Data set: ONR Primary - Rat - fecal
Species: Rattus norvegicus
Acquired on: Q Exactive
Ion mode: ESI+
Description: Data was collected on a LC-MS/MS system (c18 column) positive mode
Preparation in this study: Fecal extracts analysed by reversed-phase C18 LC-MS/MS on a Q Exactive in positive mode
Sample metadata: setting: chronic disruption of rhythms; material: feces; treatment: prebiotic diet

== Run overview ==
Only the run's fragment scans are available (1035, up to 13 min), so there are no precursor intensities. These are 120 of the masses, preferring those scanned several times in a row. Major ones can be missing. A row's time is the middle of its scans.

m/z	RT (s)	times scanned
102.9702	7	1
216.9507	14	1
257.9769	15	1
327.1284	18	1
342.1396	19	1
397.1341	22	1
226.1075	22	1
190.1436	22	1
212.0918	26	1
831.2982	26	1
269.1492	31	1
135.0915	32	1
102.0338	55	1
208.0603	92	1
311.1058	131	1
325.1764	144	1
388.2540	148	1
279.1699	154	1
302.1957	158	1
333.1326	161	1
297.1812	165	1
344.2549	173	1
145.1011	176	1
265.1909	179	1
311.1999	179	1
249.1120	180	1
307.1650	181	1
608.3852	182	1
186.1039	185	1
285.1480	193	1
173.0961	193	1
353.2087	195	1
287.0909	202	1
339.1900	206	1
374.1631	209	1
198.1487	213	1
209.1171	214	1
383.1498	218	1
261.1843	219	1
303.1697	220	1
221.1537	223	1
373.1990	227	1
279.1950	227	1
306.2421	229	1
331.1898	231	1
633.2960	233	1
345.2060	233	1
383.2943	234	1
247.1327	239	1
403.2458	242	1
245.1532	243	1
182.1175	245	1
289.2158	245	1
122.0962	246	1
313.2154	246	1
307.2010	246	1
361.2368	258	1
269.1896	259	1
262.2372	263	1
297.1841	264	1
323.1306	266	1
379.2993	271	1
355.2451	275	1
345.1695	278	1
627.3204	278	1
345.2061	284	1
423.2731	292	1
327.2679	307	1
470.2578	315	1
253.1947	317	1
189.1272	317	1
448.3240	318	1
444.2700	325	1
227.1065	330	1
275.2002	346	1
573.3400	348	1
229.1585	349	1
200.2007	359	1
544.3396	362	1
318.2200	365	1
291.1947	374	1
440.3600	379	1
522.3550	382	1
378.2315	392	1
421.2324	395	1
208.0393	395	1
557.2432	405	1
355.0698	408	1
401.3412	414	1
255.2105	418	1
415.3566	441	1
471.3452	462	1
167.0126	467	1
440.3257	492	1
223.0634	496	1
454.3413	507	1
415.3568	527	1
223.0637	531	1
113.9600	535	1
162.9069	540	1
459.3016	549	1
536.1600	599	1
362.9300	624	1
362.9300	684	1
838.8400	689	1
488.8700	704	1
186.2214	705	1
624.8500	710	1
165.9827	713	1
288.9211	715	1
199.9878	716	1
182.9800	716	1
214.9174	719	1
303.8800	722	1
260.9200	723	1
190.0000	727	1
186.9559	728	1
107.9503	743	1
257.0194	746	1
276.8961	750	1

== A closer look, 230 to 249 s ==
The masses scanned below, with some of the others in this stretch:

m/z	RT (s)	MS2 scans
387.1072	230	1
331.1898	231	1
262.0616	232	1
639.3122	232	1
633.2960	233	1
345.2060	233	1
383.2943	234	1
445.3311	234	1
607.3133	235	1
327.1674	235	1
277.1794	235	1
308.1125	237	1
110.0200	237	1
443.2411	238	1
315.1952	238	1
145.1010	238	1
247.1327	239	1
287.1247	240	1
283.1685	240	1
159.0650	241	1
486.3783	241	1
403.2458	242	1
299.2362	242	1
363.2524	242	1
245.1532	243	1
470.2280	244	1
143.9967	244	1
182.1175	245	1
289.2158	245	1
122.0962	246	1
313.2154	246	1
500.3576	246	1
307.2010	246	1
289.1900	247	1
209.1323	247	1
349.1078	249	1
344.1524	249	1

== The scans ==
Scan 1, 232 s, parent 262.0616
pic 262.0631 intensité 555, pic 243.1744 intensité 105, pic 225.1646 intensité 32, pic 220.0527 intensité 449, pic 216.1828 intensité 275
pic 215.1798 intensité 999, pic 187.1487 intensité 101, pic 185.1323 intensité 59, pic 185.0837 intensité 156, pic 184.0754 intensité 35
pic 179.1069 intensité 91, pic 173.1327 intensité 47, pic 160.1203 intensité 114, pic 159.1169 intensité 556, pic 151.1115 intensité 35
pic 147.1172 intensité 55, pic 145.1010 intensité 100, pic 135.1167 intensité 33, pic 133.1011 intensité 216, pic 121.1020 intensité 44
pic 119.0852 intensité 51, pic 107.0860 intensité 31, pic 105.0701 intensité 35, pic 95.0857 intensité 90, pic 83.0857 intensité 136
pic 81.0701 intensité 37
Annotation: Best ion formula, uncertain: C14H13ClNO2+. This scan alone may not settle the call.

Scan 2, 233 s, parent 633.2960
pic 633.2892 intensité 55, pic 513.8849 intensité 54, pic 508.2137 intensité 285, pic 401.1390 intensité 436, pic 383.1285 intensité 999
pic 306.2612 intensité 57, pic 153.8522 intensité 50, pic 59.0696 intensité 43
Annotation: Tentative formulas, best first: C39H41N2O6+, score 0.09.

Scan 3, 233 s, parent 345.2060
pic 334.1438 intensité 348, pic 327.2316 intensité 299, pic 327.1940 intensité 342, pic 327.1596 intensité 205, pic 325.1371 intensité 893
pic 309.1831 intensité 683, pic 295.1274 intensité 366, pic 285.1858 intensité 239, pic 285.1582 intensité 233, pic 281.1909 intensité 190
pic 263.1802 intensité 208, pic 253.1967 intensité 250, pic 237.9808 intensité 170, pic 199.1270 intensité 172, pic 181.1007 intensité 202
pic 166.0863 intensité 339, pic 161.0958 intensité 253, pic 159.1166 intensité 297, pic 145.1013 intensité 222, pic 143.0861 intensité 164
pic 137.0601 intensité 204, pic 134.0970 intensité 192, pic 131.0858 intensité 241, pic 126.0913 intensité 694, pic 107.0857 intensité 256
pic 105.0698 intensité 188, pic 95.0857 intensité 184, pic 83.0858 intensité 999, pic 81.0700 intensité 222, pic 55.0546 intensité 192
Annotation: Composition C21H29O4+; not identified further.

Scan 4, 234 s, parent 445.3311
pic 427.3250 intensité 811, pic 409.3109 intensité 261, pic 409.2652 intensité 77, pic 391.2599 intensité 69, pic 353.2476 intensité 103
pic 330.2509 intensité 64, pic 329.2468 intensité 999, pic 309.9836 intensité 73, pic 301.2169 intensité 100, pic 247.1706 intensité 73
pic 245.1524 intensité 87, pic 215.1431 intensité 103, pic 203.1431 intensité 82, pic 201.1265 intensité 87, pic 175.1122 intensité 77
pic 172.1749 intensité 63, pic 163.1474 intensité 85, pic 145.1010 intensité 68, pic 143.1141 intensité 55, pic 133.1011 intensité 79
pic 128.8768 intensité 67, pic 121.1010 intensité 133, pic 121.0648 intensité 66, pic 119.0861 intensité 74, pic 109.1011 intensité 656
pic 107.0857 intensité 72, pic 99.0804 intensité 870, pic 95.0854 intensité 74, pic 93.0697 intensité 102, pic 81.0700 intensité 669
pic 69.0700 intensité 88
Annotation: Ion C28H45O4+, likely [M+H]+ of C28H44O4; structure open. (p = 0.80). Class: Steroids and steroid derivatives.
Fragment ions: 69.0700 = C5H9+ | 81.0700 = C6H9+ | 93.0697 = C7H9+ | 95.0854 = C7H11+ | 99.0804 = C6H11O+ | 107.0857 = C8H11+ | 109.1011 = C8H13+ | 119.0861 = C9H11+ | 121.0648 = C8H9O+ | 121.1010 = C9H13+ | 133.1011 = C10H13+ | 145.1010 = C11H13+ | 163.1474 = C12H19+ | 175.1122 = C12H15O+ | 201.1265 = C14H17O+ | 203.1431 = C14H19O+ | 215.1431 = C15H19O+ | 301.2169 = C20H29O2+ | 329.2468 = C22H33O2+ | 409.3109 = C28H41O2+ (2 H2O lost)

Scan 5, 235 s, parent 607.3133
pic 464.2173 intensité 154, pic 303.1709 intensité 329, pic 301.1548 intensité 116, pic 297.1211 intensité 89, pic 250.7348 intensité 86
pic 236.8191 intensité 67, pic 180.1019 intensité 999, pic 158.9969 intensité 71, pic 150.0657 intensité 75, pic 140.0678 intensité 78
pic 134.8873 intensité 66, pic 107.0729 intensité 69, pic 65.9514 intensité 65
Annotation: Best ion formula, uncertain: C33H43N4O7+. (p = 0.72).
Fragment ions: 150.0657 = C7H8N3O+ | 180.1019 = C10H14NO2+ | 301.1548 = C17H21N2O3+ | 303.1709 = C17H23N2O3+ | 464.2173 = C26H30N3O5+

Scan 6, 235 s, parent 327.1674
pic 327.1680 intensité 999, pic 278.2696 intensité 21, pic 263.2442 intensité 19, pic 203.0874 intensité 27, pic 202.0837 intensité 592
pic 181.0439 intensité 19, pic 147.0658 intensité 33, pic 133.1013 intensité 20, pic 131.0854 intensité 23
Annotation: Best ion formula, uncertain: C17H24N2NaO3+. (p = 0.69).
Fragment ions: 202.0837 = C10H13NNaO2+ | 327.1680 = C17H24N2NaO3+ (precursor)

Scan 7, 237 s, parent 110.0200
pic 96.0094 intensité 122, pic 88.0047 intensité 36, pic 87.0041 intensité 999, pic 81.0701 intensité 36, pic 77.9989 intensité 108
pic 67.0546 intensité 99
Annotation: Reads as inorganic or metal-containing ion. This scan alone may not settle the call. (p = 0.90)

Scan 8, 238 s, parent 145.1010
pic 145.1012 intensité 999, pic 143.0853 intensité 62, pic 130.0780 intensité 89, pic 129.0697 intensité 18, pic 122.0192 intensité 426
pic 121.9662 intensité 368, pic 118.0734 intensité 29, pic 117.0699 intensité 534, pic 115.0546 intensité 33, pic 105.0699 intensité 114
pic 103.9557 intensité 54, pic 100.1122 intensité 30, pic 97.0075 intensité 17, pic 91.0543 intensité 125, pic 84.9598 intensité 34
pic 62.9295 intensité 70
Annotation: Composition C11H13+; not identified further. May be an in-source fragment.

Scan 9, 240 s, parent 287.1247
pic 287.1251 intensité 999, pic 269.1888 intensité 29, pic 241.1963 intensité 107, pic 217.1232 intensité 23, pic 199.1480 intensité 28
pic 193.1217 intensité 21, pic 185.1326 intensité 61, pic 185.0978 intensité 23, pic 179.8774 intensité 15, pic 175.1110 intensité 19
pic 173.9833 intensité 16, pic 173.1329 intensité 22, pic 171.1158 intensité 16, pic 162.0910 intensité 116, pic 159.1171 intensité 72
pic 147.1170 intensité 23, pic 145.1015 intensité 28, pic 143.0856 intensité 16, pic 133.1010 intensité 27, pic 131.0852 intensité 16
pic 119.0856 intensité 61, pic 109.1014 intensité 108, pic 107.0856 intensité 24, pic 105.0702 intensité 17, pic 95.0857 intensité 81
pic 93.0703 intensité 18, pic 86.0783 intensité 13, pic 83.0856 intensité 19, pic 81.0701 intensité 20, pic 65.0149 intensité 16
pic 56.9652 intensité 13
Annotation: Ion C15H20NaO4+, likely [M+Na]+ of C15H20O4; structure open. (p = 0.71).
Fragment ions: 81.0701 = C6H9+ | 83.0856 = C6H11+ | 93.0703 = C7H9+ | 95.0857 = C7H11+ | 105.0702 = C8H9+ | 107.0856 = C8H11+ | 109.1014 = C8H13+ | 119.0856 = C9H11+ | 131.0852 = C10H11+ | 133.1010 = C10H13+ | 143.0856 = C11H11+ | 145.1015 = C11H13+ | 147.1170 = C11H15+ | 159.1171 = C12H15+ | 173.1329 = C13H17+ | 175.1110 = C12H15O+ | 185.1326 = C14H17+ | 193.1217 = C12H17O2+ (C3H3NaO2 lost) | 217.1232 = C14H17O2+ (CH3NaO2 lost) | 287.1251 = C15H20NaO4+ (precursor)

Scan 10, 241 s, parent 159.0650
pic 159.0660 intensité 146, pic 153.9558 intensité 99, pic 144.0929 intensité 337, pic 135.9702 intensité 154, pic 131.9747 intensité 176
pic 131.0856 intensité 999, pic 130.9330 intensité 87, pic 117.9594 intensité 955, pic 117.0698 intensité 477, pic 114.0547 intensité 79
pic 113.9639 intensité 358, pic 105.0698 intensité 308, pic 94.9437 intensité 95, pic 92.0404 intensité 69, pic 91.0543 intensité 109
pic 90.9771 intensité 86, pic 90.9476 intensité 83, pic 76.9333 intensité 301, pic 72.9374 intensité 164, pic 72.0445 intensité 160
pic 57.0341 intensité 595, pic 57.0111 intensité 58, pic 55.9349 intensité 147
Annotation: Best ion formula, uncertain: C7H11O4+. This scan alone may not settle the call.

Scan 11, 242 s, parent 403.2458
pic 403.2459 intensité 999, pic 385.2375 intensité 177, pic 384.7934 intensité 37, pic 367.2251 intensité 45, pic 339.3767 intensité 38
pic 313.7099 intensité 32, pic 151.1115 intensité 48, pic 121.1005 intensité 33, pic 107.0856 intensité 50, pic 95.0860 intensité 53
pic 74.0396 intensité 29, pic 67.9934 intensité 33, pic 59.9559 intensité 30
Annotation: Ion C24H35O5+, likely [M+H]+ of C24H34O5; structure open. This scan alone may not settle the call. (p = 0.70).
Fragment ions: 95.0860 = C7H11+ | 107.0856 = C8H11+ | 121.1005 = C9H13+ | 151.1115 = C10H15O+ | 385.2375 = C24H33O4+ (H2O lost) | 403.2459 = C24H35O5+ (precursor)
Possible structures for C24H34O5 [M+H]+ (probability): 0.13 Dehydrocholic acid, CC(CCC(=O)O)C1CCC2C3C(=O)CC4CC(=O)CCC4(C)C3CC(=O)C12C | 0.05 CC(CCC(=O)O)C1CCC2C3CC(=O)C4CC(=O)CCC4(C)C3CC(=O)C12C | 0.04 CC(CCC(=O)O)C1CCC2C3CCC4=C(O)C(=O)CCC4(C)C3CC(=O)C12C | 0.78 other

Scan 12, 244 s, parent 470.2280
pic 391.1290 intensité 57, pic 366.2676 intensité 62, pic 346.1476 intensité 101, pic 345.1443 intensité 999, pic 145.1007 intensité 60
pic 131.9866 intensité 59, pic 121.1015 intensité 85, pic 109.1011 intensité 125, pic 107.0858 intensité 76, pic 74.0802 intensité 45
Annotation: By mass alone: 145.1007 C11H13+, 121.1015 C9H13+, 109.1011 C8H13+, 107.0858 C8H11+.

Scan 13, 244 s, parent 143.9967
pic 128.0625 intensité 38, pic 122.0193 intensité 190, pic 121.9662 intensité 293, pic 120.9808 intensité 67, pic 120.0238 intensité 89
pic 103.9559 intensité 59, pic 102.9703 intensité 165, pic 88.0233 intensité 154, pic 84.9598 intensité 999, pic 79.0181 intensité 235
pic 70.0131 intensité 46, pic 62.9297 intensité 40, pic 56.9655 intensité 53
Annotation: Reads as inorganic or metal-containing ion. This scan alone may not settle the call. (p = 0.78)

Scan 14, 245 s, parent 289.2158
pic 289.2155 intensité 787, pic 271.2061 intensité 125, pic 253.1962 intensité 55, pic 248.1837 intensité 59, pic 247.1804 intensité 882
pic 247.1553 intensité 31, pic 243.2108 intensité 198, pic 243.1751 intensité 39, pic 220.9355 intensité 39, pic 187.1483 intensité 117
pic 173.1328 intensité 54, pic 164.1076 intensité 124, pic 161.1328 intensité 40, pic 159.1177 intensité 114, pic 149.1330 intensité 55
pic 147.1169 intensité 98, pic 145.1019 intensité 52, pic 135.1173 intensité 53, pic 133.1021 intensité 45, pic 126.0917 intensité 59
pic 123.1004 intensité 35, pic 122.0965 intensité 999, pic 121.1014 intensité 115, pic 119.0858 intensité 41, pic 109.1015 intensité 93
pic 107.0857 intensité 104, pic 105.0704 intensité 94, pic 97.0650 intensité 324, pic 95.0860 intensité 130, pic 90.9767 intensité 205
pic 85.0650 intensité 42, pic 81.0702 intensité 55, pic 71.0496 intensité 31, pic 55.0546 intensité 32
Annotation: Ion C19H29O2+, likely [M+H]+ of C19H28O2; structure open. Much of the strong signal is not assigned to this ion.

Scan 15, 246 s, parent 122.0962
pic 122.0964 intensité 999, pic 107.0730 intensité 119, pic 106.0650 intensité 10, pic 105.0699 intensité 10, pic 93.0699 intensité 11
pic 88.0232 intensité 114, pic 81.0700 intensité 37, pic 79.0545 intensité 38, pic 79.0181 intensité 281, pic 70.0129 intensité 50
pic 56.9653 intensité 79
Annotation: Ion C8H12N+, likely [M+H]+ of C8H11N; structure open.

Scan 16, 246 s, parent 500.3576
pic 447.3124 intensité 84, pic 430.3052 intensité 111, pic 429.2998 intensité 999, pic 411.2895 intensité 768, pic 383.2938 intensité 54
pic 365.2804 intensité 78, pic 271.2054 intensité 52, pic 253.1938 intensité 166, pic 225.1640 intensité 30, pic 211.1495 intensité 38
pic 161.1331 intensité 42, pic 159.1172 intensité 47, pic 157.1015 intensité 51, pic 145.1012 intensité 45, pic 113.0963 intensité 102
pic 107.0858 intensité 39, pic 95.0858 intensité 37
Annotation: Tentatively CC(CCC(=O)C(O)C(O)CO)C1CCC2C3C(O)CC4CC(O)CCC4(C)C3CC(O)C12C or a related isomer (C27H46O7, [M+NH4]+). (p = 0.51). Class: Steroids and steroid derivatives.
Fragment ions: 113.0963 = C7H13O+ | 145.1012 = C11H13+ | 157.1015 = C12H13+ | 159.1172 = C12H15+ | 161.1331 = C12H17+ | 271.2054 = C19H27O+ | 383.2938 = C26H39O2+ | 411.2895 = C27H39O3+ | 429.2998 = C27H41O4+ | 447.3124 = C27H43O5+ (2 H2O + NH3 lost)

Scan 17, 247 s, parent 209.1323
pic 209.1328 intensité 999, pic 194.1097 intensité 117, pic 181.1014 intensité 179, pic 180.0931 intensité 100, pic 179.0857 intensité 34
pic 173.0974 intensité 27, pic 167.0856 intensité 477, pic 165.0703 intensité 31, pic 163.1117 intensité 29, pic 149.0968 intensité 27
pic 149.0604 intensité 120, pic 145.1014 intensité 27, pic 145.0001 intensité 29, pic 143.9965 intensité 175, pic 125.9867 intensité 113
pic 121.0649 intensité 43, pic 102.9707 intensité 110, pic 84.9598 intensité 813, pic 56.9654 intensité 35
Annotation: Best ion formula, uncertain: C16H17+.

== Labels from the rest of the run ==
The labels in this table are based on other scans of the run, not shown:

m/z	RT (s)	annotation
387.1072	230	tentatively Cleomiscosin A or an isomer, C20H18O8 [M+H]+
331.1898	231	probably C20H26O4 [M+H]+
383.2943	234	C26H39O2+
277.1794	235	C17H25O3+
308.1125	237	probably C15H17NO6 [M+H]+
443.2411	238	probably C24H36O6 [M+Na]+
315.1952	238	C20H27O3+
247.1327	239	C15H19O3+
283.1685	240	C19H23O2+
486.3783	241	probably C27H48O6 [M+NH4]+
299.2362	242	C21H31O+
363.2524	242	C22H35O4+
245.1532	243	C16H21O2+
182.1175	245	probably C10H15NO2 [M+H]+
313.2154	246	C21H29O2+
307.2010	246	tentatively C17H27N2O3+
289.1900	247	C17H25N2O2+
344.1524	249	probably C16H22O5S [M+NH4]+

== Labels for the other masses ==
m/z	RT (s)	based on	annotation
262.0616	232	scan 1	tentatively C14H13ClNO2+
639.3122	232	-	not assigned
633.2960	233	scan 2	not assigned
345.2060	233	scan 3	probably C21H29O4+
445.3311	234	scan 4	probably C28H44O4 [M+H]+
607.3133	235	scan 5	tentatively C33H43N4O7+
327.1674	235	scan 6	tentatively C17H24N2NaO3+
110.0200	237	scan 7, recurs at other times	probably an inorganic or metal-containing ion (perhaps background, or a peak's tail)
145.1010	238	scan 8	probably C11H13+
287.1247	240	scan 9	probably C15H20O4 [M+Na]+
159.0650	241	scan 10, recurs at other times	tentatively C7H11O4+ (perhaps background, or a peak's tail)
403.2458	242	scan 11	probably C24H34O5 [M+H]+
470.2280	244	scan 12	not assigned
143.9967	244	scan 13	probably an inorganic or metal-containing ion
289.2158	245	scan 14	probably C19H28O2 [M+H]+ (the spectrum may be mixed)
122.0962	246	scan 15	probably C8H11N [M+H]+
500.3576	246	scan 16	tentatively CC(CCC(=O)C(O)C(O)CO)C1CCC2C3C(O)CC4CC(O)CCC4(C)C3CC(O)C12C or an isomer, C27H46O7 [M+NH4]+
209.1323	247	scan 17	tentatively C16H17+
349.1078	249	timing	probably [M+Na]+ of the molecule that gives 344.1524 (C16H22O5S)

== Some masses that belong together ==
- At 249 s, 2 masses probably come from one molecule, C16H22O5S: 344.1524 [M+NH4]+ and 349.1078 [M+Na]+.